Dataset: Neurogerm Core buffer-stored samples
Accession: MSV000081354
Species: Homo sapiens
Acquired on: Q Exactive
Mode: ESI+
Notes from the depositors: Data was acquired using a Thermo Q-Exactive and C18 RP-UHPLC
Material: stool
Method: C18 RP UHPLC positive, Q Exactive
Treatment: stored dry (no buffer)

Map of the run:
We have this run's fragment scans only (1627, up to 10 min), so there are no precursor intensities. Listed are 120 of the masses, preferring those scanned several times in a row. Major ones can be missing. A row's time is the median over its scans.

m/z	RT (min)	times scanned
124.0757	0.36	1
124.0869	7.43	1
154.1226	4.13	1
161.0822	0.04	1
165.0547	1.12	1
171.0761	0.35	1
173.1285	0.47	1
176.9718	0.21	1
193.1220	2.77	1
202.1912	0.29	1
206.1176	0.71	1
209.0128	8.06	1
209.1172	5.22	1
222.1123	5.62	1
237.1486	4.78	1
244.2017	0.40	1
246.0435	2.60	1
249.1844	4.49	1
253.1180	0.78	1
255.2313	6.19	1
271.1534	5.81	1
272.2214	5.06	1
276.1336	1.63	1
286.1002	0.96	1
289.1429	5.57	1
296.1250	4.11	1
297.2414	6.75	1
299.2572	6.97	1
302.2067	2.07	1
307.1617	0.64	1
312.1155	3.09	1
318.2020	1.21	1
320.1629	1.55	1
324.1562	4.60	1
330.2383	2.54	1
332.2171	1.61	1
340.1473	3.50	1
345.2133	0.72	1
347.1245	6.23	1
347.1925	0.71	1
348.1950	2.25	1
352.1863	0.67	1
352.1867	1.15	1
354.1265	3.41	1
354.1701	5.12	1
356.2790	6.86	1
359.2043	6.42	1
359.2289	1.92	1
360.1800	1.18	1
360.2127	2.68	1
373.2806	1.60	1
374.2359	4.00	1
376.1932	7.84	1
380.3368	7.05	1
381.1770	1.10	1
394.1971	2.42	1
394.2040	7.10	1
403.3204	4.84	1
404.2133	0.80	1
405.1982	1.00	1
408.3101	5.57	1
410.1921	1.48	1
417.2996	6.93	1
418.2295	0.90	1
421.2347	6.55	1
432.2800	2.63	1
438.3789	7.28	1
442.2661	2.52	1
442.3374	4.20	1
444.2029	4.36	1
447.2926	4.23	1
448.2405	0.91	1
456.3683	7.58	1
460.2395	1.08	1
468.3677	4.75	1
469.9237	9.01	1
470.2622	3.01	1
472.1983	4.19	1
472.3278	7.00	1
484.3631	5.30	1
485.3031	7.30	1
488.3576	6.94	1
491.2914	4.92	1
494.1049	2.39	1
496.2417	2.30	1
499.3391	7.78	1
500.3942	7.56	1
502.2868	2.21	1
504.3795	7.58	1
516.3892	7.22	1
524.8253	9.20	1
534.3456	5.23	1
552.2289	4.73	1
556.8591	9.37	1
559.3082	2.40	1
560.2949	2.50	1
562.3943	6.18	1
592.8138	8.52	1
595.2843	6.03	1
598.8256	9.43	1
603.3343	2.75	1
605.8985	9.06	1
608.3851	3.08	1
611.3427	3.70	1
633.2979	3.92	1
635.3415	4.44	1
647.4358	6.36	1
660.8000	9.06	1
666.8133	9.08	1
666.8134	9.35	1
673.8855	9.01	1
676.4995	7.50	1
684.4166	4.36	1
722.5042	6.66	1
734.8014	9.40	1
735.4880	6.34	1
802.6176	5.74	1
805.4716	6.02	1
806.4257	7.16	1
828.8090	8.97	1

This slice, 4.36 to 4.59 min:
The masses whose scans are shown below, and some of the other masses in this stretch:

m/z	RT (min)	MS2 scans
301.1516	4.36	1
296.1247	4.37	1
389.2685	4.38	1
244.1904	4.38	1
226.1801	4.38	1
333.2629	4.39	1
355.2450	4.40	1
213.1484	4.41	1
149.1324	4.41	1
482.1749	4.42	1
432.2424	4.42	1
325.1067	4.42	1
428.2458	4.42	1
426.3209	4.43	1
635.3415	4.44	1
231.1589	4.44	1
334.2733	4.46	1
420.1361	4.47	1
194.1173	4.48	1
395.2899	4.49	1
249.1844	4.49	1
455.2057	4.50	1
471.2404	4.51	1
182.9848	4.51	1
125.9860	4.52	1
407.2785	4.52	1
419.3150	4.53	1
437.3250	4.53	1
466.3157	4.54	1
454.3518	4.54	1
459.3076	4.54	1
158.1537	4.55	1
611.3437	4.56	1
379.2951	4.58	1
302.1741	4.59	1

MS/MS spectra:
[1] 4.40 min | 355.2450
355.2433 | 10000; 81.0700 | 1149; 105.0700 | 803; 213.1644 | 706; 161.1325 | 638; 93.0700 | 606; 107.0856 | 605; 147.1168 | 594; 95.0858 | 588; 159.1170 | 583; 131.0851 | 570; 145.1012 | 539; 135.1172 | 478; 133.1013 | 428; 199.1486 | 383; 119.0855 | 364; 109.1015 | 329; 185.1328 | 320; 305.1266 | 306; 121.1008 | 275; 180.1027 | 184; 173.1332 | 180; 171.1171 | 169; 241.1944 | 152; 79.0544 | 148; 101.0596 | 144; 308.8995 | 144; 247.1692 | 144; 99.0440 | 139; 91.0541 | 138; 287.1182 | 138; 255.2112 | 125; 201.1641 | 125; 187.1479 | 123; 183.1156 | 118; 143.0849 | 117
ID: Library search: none. Ranked ion formulas (unconfirmed): C18H36NaO5+, score 0.09. Small ions: 173.1332 C13H17+, 171.1171 C13H15+, 161.1325 C12H17+, 159.1170 C12H15+, 147.1168 C11H15+, 145.1012 C11H13+, 143.0849 C11H11+, 135.1172 C10H15+, 133.1013 C10H13+, 131.0851 C10H11+, 121.1008 C9H13+, 119.0855 C9H11+, 109.1015 C8H13+, 107.0856 C8H11+, 105.0700 C8H9+, 101.0596 C5H9O2+, 99.0440 C5H7O2+, 95.0858 C7H11+, 93.0700 C7H9+, 91.0541 C7H7+, 81.0700 C6H9+, 79.0544 C6H7+.

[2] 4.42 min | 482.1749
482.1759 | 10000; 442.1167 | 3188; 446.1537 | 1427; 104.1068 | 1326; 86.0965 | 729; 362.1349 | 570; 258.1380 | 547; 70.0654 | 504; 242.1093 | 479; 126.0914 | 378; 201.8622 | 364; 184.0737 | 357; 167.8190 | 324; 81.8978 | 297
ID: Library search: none. No confident formula. Neutral losses: 2 H2O to 446.1537. Small ions: 126.0914 C7H12NO+, 104.1068 C5H14NO+, 86.0965 C5H12N+, 70.0654 C4H8N+. Commonly read as 104.1068 (choline), 70.0654 (proline immonium), though other structures fit.

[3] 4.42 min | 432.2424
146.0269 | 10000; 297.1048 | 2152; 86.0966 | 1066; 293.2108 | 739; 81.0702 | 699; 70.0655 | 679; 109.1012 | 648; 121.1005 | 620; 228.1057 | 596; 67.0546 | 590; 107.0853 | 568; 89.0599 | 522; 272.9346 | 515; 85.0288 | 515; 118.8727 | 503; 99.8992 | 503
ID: Ion C21H38NO6S+, likely [M+H]+ of C21H37NO6S; structure open. A better scan would help confirm this.
Peak formulas, by exact mass: 67.0546 C5H7+; 70.0655 C4H8N+; 81.0702 C6H9+; 85.0288 C4H5O2+; 86.0966 C5H12N+; 107.0853 C8H11+; 109.1012 C8H13+; 121.1005 C9H13+; 146.0269 C5H8NO2S+; 228.1057 C11H18NO2S+; 293.2108 C18H29O3+

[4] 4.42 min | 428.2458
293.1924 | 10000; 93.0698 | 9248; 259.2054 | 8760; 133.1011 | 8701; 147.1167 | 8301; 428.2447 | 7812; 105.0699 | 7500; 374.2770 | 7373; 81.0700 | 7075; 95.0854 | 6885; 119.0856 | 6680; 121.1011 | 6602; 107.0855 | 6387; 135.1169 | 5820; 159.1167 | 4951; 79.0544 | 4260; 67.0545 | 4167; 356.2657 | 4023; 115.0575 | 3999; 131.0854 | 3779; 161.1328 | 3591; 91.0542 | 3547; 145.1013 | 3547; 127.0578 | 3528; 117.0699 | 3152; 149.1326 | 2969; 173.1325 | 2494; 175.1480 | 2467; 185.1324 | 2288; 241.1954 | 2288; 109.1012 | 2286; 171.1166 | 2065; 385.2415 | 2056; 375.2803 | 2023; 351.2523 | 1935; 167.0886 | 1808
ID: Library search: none. Ranked ion formulas (unconfirmed): C22H38NO5S+, score 0.85. Under C22H38NO5S+: assigned ions: 385.2415 C21H37O4S+, 351.2523 C21H35O4+, 293.1924 C18H29OS+, 259.2054 C18H27O+, 241.1954 C18H25+, 185.1324 C14H17+, 175.1480 C13H19+, 173.1325 C13H17+, 171.1166 C13H15+, 167.0886 C10H15S+, 161.1328 C12H17+, 159.1167 C12H15+, 149.1326 C11H17+, 147.1167 C11H15+, 145.1013 C11H13+, 135.1169 C10H15+, 133.1011 C10H13+, 131.0854 C10H11+, 127.0578 C7H11S+, 121.1011 C9H13+, 119.0856 C9H11+, 117.0699 C9H9+, 115.0575 C6H11S+, 109.1012 C8H13+, 107.0855 C8H11+, 105.0699 C8H9+, 95.0854 C7H11+, 93.0698 C7H9+, 91.0542 C7H7+, 81.0700 C6H9+, 79.0544 C6H7+, 67.0545 C5H7+. Neutral losses: HNCO to 385.2415.

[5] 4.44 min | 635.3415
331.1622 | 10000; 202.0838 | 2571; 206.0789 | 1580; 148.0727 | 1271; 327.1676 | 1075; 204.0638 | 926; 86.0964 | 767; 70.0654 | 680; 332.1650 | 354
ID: Best ion formula, uncertain: C33H48N4NaO7+. Another ion of the same compound would help confirm this.
Peak formulas, by exact mass: 70.0654 C4H8N+; 86.0964 C5H12N+; 202.0838 C10H13NNaO2+; 204.0638 C9H11NNaO3+; 206.0789 C9H13NNaO3+

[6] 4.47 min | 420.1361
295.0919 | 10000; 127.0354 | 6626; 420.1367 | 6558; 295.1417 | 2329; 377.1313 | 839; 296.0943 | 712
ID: [M+H]+ of C20H19F2N3O5, probably Dolutegravir, CC1CCOC2Cn3cc(C(=O)NCc4ccc(F)cc4F)c(=O)c(O)c3C(=O)N12. Class: Pyridines and derivatives.
Peak formulas, by exact mass: 377.1313 C19H19F2N2O4+; 420.1367 C20H20F2N3O5+ (precursor)
Ranked candidates for C20H19F2N3O5 [M+H]+: Dolutegravir, CC1CCOC2Cn3cc(C(=O)NCc4ccc(F)cc4F)c(=O)c(O)c3C(=O)N12, p=0.86; COc1c2n(cc(C(=O)NCc3ccc(F)cc3F)c1=O)CC1OCC(C)N1C2=O, p=0.05; something else, p=0.09

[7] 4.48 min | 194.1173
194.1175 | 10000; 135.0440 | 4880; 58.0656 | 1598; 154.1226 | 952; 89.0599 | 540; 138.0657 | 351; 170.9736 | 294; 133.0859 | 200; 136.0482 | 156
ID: [M]+ of C11H16NO2; best candidate, uncertain: (4-carboxyphenyl)methyl-trimethylazanium, C[N+](C)(C)Cc1ccc(C(=O)O)cc1.
Peak formulas, by exact mass: 58.0656 C3H8N+; 135.0440 C8H7O2+; 194.1175 C11H16NO2+ (precursor)
Ranked candidates for C11H16NO2 [M]+: (4-carboxyphenyl)methyl-trimethylazanium, C[N+](C)(C)Cc1ccc(C(=O)O)cc1, p=0.55; (3-carboxyphenyl)methyl-trimethylazanium, C[N+](C)(C)Cc1cccc(C(=O)O)c1, p=0.06; something else, p=0.39

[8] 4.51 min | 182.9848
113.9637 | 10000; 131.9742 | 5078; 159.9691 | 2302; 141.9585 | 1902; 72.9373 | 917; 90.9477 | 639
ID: Likely inorganic or metal-containing ion.

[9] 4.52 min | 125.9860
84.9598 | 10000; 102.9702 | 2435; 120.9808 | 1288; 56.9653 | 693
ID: Reads as calcium adduct ion (CaC3H4NO2+).

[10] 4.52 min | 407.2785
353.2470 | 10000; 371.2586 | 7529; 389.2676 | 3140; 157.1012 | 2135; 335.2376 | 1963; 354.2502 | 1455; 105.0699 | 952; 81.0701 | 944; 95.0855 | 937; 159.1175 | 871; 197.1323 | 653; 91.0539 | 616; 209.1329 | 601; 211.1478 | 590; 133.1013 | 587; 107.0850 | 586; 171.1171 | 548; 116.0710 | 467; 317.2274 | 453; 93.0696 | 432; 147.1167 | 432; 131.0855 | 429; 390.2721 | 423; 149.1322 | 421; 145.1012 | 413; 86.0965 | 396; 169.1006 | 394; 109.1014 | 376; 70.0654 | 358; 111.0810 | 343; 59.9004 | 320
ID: [M+H]+ of C24H38O5; a weak lead is 3-Dehydrocholic acid, CC(CCC(=O)O)C1CCC2C3C(O)CC4CC(=O)CCC4(C)C3CC(O)C12C or something close to it. Class: Steroids and steroid derivatives.
Peak formulas, by exact mass: 81.0701 C6H9+; 91.0539 C7H7+; 93.0696 C7H9+; 95.0855 C7H11+; 105.0699 C8H9+; 107.0850 C8H11+; 131.0855 C10H11+; 133.1013 C10H13+; 145.1012 C11H13+; 147.1167 C11H15+; 149.1322 C11H17+; 157.1012 C12H13+; 159.1175 C12H15+; 171.1171 C13H15+; 197.1323 C15H17+; 209.1329 C16H17+; 211.1478 C16H19+; 317.2274 C24H29+; 335.2376 C24H31O+; 353.2470 C24H33O2+; 371.2586 C24H35O3+; 389.2676 C24H37O4+
Ranked candidates for C24H38O5 [M+H]+: 3-Dehydrocholic acid, CC(CCC(=O)O)C1CCC2C3C(O)CC4CC(=O)CCC4(C)C3CC(O)C12C, p=0.24; something else, p=0.76

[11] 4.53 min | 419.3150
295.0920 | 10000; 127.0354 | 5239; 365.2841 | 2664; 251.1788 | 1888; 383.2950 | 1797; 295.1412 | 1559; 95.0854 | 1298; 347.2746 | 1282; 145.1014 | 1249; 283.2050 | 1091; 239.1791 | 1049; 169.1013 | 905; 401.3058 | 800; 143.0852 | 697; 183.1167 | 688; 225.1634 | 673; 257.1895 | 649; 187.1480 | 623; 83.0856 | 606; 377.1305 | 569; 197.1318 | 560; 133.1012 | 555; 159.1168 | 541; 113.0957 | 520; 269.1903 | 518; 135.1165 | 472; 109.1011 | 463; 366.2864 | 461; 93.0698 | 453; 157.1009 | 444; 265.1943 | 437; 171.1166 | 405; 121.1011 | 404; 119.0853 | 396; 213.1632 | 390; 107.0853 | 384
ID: Best ion formula, uncertain: C26H43O4+. Much of the strong signal is not assigned to this ion.

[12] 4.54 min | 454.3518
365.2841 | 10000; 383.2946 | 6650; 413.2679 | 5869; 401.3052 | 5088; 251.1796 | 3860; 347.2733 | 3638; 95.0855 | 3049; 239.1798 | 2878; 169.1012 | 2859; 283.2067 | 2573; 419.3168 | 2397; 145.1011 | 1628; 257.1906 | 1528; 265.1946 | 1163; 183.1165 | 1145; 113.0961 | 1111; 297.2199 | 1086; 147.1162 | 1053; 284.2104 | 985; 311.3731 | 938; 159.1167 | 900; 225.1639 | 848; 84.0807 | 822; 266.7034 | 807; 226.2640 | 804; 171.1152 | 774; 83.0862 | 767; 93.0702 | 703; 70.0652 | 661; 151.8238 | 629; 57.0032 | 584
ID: Ion C26H48NO5+, likely [M+NH4]+ of C26H44O5; structure open. Class: Steroids and steroid derivatives.
Peak formulas, by exact mass: 83.0862 C6H11+; 93.0702 C7H9+; 95.0855 C7H11+; 113.0961 C7H13O+; 145.1011 C11H13+; 147.1162 C11H15+; 159.1167 C12H15+; 169.1012 C13H13+; 183.1165 C14H15+; 225.1639 C17H21+; 239.1798 C18H23+; 365.2841 C26H37O+; 383.2946 C26H39O2+; 401.3052 C26H41O3+; 419.3168 C26H43O4+

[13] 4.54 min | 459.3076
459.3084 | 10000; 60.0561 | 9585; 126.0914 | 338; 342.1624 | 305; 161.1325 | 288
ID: Appears at about the same time as scan 12, and the two masses fit one molecule, C26H44O5, as [M+NH4]+ there and [M+Na]+ here. So this ion is probably C26H44NaO5+.

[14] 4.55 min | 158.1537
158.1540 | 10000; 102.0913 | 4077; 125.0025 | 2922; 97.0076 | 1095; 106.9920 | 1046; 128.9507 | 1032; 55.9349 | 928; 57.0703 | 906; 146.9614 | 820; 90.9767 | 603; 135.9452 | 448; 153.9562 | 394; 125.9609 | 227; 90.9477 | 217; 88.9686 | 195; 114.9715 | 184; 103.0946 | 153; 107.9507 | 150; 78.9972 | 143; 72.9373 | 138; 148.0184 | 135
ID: The ion is C9H20NO+.

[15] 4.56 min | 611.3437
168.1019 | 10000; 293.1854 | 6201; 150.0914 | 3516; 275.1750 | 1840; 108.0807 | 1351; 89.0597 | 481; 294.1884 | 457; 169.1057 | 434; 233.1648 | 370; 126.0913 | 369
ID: Best ion formula, uncertain: C33H47N4O7+. Class: Tetrapyrroles and derivatives. A better scan would help confirm this.
Peak formulas, by exact mass: 108.0807 C7H10N+; 150.0914 C9H12NO+; 168.1019 C9H14NO2+; 275.1750 C16H23N2O2+; 293.1854 C16H25N2O3+

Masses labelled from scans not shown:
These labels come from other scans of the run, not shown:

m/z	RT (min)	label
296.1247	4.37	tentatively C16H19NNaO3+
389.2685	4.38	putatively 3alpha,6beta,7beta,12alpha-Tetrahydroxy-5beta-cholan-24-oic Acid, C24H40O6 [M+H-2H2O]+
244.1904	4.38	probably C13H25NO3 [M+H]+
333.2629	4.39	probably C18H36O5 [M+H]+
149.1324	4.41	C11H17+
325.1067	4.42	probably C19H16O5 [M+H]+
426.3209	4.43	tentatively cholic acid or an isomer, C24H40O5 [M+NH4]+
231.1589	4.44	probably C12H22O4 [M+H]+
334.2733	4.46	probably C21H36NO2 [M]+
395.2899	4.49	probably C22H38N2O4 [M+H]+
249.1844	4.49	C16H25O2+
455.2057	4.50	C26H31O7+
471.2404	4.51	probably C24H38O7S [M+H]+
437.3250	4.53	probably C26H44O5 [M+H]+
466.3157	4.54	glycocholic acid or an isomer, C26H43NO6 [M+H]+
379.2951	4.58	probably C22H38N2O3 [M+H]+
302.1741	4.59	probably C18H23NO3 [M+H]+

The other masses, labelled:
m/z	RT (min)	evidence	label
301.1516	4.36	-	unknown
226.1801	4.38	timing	probably [M+H-H2O]+ of the molecule that gives 244.1904 (C13H25NO3)
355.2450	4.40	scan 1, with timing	probably [M+Na]+ of the molecule that gives 333.2629 (C18H36O5)
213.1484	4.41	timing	probably [M+H-H2O]+ of the molecule that gives 231.1589 (C12H22O4)
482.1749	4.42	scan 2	unknown
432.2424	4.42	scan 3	probably C21H37NO6S [M+H]+
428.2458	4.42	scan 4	unknown
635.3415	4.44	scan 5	tentatively C33H48N4NaO7+
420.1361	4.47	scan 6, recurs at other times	likely Dolutegravir, C20H19F2N3O5 [M+H]+ (perhaps background, or a peak's tail)
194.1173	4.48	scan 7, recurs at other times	tentatively (4-carboxyphenyl)methyl-trimethylazanium, C11H16NO2 [M]+, usually a lab contaminant (perhaps background, or a peak's tail)
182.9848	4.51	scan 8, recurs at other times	probably an inorganic or metal-containing ion (perhaps background, or a peak's tail)
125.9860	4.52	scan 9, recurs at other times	probably a calcium adduct ion (perhaps background, or a peak's tail)
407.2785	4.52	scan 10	tentatively 3-Dehydrocholic acid or an isomer, C24H38O5 [M+H]+
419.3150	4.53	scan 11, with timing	probably [M+H-H2O]+ of the molecule that gives 454.3518 (C26H44O5)
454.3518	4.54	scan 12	probably C26H44O5 [M+NH4]+
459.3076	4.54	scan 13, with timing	probably [M+Na]+ of the molecule that gives 454.3518 (C26H44O5)
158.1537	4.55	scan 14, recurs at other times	probably C9H20NO+ (perhaps background, or a peak's tail)
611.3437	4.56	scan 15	tentatively C33H47N4O7+

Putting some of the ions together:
- At 4.38 min, 2 masses probably come from one molecule, C13H25NO3: 244.1904 [M+H]+ and 226.1801 [M+H-H2O]+.
- At 4.39 min, 2 masses probably come from one molecule, C18H36O5: 333.2629 [M+H]+ and 355.2450 [M+Na]+.
- At 4.44 min, 2 masses probably come from one molecule, C12H22O4: 231.1589 [M+H]+ and 213.1484 [M+H-H2O]+.
- At 4.54 min, 3 masses probably come from one molecule, C26H44O5: 454.3518 [M+NH4]+, 459.3076 [M+Na]+ and 419.3150 [M+H-H2O]+.